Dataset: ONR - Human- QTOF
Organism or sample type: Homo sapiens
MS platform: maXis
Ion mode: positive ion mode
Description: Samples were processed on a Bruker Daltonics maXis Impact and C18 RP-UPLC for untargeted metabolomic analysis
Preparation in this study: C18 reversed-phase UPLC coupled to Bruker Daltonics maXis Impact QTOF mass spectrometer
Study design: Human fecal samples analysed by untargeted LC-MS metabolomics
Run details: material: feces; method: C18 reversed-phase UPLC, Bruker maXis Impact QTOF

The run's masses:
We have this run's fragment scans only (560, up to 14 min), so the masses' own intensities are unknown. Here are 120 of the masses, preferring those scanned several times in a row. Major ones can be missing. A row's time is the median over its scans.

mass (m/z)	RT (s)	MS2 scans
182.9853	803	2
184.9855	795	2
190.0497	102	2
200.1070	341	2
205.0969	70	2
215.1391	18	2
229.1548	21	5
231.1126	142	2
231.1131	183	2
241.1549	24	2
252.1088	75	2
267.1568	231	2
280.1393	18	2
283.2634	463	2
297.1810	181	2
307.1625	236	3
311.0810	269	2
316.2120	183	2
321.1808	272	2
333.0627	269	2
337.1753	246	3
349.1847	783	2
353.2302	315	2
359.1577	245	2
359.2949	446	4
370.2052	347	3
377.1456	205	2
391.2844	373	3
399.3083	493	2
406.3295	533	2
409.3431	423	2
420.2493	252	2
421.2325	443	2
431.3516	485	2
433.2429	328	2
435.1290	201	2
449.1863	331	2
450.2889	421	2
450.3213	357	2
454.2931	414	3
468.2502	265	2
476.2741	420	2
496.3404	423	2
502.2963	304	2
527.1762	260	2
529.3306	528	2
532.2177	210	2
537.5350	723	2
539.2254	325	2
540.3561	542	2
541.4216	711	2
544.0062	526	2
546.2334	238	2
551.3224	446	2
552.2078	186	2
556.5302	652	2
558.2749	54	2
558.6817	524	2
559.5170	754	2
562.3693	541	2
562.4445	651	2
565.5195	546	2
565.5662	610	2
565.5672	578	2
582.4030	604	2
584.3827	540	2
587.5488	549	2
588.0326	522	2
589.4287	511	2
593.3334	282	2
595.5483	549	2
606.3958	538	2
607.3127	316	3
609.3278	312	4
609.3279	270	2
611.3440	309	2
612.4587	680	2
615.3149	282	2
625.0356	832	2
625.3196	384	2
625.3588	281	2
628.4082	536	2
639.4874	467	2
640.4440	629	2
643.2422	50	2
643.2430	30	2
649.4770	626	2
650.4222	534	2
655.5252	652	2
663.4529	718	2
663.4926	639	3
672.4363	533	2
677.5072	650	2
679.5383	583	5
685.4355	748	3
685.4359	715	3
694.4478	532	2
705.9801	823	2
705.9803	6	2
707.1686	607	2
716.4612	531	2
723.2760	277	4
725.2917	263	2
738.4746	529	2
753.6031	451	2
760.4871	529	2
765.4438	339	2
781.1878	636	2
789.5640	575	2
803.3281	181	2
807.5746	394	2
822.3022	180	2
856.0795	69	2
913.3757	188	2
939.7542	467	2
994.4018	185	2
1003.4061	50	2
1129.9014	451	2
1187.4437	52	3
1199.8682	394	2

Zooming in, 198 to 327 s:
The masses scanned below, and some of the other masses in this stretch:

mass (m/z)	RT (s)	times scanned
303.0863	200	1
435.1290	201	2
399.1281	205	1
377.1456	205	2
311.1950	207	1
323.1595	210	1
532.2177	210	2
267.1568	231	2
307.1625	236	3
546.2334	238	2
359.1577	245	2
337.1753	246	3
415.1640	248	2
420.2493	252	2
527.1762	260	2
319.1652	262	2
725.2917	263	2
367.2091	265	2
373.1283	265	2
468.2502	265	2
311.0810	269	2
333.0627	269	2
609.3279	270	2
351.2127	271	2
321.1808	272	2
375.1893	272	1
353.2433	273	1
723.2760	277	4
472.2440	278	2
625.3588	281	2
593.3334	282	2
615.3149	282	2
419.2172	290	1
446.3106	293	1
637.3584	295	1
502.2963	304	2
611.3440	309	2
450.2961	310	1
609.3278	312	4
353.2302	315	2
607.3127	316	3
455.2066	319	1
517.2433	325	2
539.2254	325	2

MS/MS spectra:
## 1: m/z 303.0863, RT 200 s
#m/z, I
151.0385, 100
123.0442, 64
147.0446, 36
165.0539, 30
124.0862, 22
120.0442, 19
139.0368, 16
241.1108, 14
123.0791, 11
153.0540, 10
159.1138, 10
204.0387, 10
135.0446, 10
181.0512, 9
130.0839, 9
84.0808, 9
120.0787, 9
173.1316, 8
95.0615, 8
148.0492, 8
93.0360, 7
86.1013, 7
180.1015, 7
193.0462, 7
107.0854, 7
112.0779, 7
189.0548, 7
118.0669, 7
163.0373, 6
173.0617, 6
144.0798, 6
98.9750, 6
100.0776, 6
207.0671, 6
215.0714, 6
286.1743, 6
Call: The ion is C16H15O6+.
Peak formulas, by exact mass:
  107.0854 C8H11+
  123.0442 C7H7O2+
  135.0446 C8H7O2+
  147.0446 C9H7O2+
  151.0385 C8H7O3+
  153.0540 C8H9O3+
  165.0539 C9H9O3+
  189.0548 C11H9O3+
Structure candidates for C16H14O6 [M+H]+, most likely first:
  4% Peltogynan-4-alpha-ol, Oc1ccc2c(c1)OC1c3cc(O)c(O)cc3COC1C2O
  4% Mopanan-4alpha-ol, Oc1ccc2c(c1)OC1c3ccc(O)c(O)c3COC1C2O
  4% spasuberol B, Oc1ccc2c(c1)OCC(c1cc3c(cc1O)OCO3)C2O
  88% other

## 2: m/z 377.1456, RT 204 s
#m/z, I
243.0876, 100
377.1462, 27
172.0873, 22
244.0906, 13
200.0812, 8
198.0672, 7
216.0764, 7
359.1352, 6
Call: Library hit: Riboflavin; C17H20N4O6; [M+H]+; Cc1cc2nc3c(=O)[nH]c(=O)nc-3n(CC(O)C(O)C(O)CO)c2cc1C.
Peak formulas, by exact mass:
  172.0873 C10H10N3+
  200.0812 C11H10N3O+
  243.0876 C12H11N4O2+ from *n1c2nc(=O)[nH]c(=O)c-2nc2cc(C)c(C)cc21
  359.1352 C17H19N4O5+ (H2O lost)
  377.1462 C17H21N4O6+ (precursor)

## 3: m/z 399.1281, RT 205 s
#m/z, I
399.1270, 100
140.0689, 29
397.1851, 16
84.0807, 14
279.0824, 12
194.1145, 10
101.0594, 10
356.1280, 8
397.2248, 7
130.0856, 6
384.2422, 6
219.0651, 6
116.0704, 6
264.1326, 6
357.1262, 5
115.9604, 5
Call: Elutes with scan 2, and together they fit one molecule, C17H20N4O6, as [M+H]+ there and [M+Na]+ here. [M+Na]+ of C17H20N4O6, probably Riboflavin, Cc1cc2nc3c(=O)[nH]c(=O)nc-3n(CC(O)C(O)C(O)CO)c2cc1C. This ion alone may not settle the call.
Peak formulas, by exact mass:
  84.0807 C5H10N+
  101.0594 C5H9O2+
  116.0704 C5H10NO2+
  130.0856 C6H12NO2+
  219.0651 C12H11O4+
  279.0824 C10H14N3NaO5+•
  399.1270 C17H20N4NaO6+ (precursor)

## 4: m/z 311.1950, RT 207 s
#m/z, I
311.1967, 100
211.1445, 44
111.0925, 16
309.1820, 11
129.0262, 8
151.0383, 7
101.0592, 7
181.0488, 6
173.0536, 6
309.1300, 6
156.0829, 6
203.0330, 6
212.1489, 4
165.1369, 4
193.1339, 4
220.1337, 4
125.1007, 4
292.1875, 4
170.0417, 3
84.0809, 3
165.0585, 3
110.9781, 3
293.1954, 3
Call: Small ions: 101.0592 C5H9O2+, 84.0809 C5H10N+.

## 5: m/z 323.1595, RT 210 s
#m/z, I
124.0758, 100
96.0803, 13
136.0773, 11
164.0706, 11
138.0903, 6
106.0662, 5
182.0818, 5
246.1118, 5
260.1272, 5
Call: The ion is C16H23N2O5+.
Peak formulas, by exact mass:
  96.0803 C6H10N+
  124.0758 C7H10NO+
  138.0903 C8H12NO+
  164.0706 C9H10NO2+
  182.0818 C9H12NO3+
  246.1118 C14H16NO3+ (C2H7NO2 lost)
  260.1272 C15H18NO3+ (CH5NO2 lost)

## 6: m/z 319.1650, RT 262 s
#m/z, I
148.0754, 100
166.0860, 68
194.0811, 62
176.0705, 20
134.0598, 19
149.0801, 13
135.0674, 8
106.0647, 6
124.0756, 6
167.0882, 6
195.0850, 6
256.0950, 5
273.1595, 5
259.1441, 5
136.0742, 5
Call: Likely formula C17H22N2O4 ([M+H]+, ion C17H23N2O4+).
Peak formulas, by exact mass:
  106.0647 C7H8N+
  124.0756 C7H10NO+
  134.0598 C8H8NO+
  148.0754 C9H10NO+
  166.0860 C9H12NO2+
  176.0705 C10H10NO2+
  194.0811 C10H12NO3+
  259.1441 C15H19N2O2+ (C2H4O2 lost)
  273.1595 C16H21N2O2+ (CH2O2 lost)

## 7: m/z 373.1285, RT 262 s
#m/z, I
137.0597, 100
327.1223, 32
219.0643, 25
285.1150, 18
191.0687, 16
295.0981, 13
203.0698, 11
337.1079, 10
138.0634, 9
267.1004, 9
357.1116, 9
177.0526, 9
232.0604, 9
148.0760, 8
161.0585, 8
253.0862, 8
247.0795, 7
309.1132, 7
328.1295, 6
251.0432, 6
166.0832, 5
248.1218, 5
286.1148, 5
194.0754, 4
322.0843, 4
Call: Likely formula C20H20O7 ([M+H]+, ion C20H21O7+).
Peak formulas, by exact mass:
  137.0597 C8H9O2+
  203.0698 C12H11O3+
  219.0643 C12H11O4+
  253.0862 C16H13O3+
  267.1004 C17H15O3+
  327.1223 C19H19O5+ (CH2O2 lost)
  337.1079 C20H17O5+ (2 H2O lost)

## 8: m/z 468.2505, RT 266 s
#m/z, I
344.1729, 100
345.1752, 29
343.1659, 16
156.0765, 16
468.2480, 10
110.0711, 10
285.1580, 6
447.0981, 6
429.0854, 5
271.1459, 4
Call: The ion is C26H34N3O5+. May be an in-source fragment.
Peak formulas, by exact mass:
  110.0711 C5H8N3+
  156.0765 C6H10N3O2+
  343.1659 C19H23N2O4+
  344.1729 C19H24N2O4+•
  468.2480 C26H34N3O5+ (precursor)

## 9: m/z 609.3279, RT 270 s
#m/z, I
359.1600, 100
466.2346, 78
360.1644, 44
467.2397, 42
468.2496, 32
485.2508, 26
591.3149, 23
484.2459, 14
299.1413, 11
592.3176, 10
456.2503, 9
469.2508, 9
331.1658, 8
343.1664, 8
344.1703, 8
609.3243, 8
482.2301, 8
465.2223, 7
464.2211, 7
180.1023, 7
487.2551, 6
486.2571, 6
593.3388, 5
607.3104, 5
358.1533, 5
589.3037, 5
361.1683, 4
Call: Likely formula C33H44N4O7 ([M+H]+, ion C33H45N4O7+).
Peak formulas, by exact mass:
  180.1023 C10H14NO2+
  299.1413 C20H17N3+•
  331.1658 C18H23N2O4+
  344.1703 C16H26NO7+
  359.1600 C19H23N2O5+
  464.2211 C31H30NO3+
  467.2397 C26H33N3O5+•
  468.2496 C26H34N3O5+
  484.2459 C28H36O7+•
  485.2508 C26H35N3O6+•
  609.3243 C33H45N4O7+ (precursor)

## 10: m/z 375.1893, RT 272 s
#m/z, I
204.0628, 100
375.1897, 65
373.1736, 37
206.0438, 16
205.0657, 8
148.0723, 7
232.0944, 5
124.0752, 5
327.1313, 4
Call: Tentative composition C18H28N2NaO5+. This ion alone may not settle the call.
Peak formulas, by exact mass:
  124.0752 C7H10NO+
  148.0723 C7H11NNaO+
  204.0628 C9H11NNaO3+
  206.0438 C10H8NO4+
  232.0944 C11H15NNaO3+
  375.1897 C18H28N2NaO5+ (precursor)

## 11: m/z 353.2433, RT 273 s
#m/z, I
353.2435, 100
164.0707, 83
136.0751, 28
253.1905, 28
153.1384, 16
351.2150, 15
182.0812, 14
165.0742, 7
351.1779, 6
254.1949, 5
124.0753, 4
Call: The ion is C19H33N2O4+.
Peak formulas, by exact mass:
  124.0753 C7H10NO+
  136.0751 C8H10NO+
  153.1384 C9H17N2+
  164.0707 C9H10NO2+
  182.0812 C9H12NO3+
  253.1905 C14H25N2O2+
  353.2435 C19H33N2O4+ (precursor)

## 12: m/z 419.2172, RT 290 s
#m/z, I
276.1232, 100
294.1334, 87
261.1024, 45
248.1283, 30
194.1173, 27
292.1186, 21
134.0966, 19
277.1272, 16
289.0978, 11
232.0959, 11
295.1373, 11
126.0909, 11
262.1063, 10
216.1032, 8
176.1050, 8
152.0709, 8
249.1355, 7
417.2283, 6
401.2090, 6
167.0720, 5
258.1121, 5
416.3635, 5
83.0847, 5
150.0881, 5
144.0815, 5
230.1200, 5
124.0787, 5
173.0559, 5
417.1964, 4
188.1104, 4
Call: The ion is C22H31N2O6+.
Peak formulas, by exact mass:
  83.0847 C6H11+
  126.0909 C7H12NO+
  134.0966 C9H12N+
  144.0815 C10H10N+
  152.0709 C8H10NO2+
  173.0559 C6H9N2O4+
  194.1173 C11H16NO2+
  232.0959 C13H14NO3+
  248.1283 C14H18NO3+
  258.1121 C15H16NO3+
  276.1232 C15H18NO4+
  292.1186 C15H18NO5+
  294.1334 C15H20NO5+

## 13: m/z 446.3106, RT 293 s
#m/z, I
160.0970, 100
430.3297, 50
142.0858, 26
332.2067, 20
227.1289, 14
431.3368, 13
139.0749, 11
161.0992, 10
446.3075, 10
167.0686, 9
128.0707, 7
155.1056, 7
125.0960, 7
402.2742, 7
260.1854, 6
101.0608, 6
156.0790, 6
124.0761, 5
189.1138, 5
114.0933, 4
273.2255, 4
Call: Small ions: 160.0970 C7H14NO3+, 142.0858 C7H12NO2+, 128.0707 C6H10NO2+, 125.0960 C8H13O+, 124.0761 C7H10NO+.

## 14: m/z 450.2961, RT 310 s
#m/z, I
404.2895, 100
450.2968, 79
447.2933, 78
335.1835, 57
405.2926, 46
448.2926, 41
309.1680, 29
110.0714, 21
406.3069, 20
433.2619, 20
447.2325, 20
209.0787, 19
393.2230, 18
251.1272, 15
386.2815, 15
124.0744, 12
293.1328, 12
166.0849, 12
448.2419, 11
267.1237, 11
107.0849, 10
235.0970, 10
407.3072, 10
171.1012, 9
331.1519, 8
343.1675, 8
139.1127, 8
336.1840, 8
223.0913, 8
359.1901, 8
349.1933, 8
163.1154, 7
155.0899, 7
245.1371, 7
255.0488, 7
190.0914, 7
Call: Mass differences fit CO2 to 406.3069, CH2O2 to 404.2895. Small ions: 171.1012 C9H15O3+, 110.0714 C5H8N3+, 107.0849 C8H11+.

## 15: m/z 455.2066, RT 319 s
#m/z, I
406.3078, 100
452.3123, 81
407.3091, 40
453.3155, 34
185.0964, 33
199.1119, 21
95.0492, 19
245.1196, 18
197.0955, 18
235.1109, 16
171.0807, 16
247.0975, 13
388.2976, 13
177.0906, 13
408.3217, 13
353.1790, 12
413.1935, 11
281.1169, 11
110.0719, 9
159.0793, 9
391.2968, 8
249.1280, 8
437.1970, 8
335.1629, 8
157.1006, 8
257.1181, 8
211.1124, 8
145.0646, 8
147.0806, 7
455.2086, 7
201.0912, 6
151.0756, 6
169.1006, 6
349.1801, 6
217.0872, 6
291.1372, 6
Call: Tentative composition C26H31O7+. Some main peaks are unassigned, so the spectrum may be mixed.

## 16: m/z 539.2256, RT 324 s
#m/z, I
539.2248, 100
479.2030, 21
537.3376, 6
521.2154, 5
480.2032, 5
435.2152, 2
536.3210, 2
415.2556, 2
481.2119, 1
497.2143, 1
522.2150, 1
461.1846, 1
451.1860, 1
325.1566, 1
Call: Likely formula C28H36O9 ([M+Na]+, ion C28H36NaO9+).
Peak formulas, by exact mass:
  325.1566 C22H22NaO+
  479.2030 C26H32NaO7+ (C2H4O2 lost)
  497.2143 C26H34NaO8+ (C2H2O lost)
  521.2154 C28H34NaO8+ (H2O lost)
  539.2248 C28H36NaO9+ (precursor)

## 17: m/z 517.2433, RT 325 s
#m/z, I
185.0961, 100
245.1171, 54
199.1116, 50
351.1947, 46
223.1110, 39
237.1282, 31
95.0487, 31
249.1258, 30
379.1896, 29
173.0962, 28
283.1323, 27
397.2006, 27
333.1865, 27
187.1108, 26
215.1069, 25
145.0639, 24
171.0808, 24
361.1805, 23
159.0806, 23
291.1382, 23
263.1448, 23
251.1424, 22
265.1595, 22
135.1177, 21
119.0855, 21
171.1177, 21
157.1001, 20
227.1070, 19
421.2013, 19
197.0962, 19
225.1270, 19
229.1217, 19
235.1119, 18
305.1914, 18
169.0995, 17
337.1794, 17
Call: Elutes with scan 16, and together they fit one molecule, C28H36O9, as [M+Na]+ there and [M+H]+ here. So this ion is probably C28H37O9+.
Peak formulas, by exact mass:
  95.0487 C6H7O+
  119.0855 C9H11+
  135.1177 C10H15+
  145.0639 C10H9O+
  157.1001 C12H13+
  159.0806 C11H11O+
  171.0808 C12H11O+
  171.1177 C13H15+
  173.0962 C12H13O+
  185.0961 C13H13O+
  187.1108 C13H15O+
  197.0962 C14H13O+
  199.1116 C14H15O+
  215.1069 C14H15O2+
  223.1110 C16H15O+
  225.1270 C16H17O+
  227.1070 C15H15O2+
  229.1217 C15H17O2+
  235.1119 C17H15O+
  245.1171 C15H17O3+
  251.1424 C18H19O+
  283.1323 C18H19O3+
  291.1382 C20H19O2+
  337.1794 C22H25O3+
  351.1947 C23H27O3+
  379.1896 C24H27O4+
  397.2006 C24H29O5+
  421.2013 C26H29O5+

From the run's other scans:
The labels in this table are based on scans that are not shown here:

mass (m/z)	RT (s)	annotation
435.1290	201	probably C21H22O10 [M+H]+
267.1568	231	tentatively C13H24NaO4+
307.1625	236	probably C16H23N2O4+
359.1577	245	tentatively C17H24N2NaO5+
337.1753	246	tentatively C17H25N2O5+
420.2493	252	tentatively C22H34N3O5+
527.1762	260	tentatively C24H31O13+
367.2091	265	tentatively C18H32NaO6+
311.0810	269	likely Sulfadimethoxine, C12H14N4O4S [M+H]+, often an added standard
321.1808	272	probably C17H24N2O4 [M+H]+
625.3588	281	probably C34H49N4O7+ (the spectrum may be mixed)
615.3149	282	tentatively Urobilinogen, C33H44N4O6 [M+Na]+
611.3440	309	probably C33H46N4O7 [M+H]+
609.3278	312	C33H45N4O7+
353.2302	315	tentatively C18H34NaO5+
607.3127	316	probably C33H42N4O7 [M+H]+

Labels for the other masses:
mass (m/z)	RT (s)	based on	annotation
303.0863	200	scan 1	C16H15O6+
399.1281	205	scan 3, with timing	probably [M+Na]+ of the molecule that gives 377.1456 (putatively Riboflavin)
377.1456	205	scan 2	putatively Riboflavin, C17H20N4O6 [M+H]+
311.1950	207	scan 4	unknown
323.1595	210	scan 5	C16H23N2O5+
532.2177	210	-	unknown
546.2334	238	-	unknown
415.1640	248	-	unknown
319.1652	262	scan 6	probably C17H22N2O4 [M+H]+
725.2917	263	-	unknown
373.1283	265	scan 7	probably C20H20O7 [M+H]+
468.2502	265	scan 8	probably C26H34N3O5+
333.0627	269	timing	probably [M+Na]+ of the molecule that gives 311.0810 (likely Sulfadimethoxine), often an added standard
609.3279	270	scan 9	probably C33H44N4O7 [M+H]+
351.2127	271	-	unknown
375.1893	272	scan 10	tentatively C18H28N2NaO5+
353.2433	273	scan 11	C19H33N2O4+
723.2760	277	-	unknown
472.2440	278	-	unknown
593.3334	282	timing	probably [M+H]+ of the molecule that gives 615.3149 (tentatively Urobilinogen)
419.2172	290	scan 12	C22H31N2O6+
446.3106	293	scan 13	unknown
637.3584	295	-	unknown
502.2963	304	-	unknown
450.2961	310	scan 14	unknown
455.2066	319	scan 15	tentatively C26H31O7+ (the spectrum may be mixed)
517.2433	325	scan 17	probably C28H36O9 [M+H]+
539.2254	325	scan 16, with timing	probably [M+Na]+ of the molecule that gives 517.2433 (C28H36O9)

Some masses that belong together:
- At 205 s, 2 masses probably come from one molecule, putatively Riboflavin (C17H20N4O6): 377.1456 [M+H]+ and 399.1281 [M+Na]+.
- At 269 s, 2 masses probably come from one molecule, likely Sulfadimethoxine (C12H14N4O4S), often an added standard: 311.0810 [M+H]+ and 333.0627 [M+Na]+.
- At 282 s, 2 masses probably come from one molecule, tentatively Urobilinogen (C33H44N4O6): 615.3149 [M+Na]+ and 593.3334 [M+H]+.
- At 325 s, 2 masses probably come from one molecule, C28H36O9: 517.2433 [M+H]+ and 539.2254 [M+Na]+.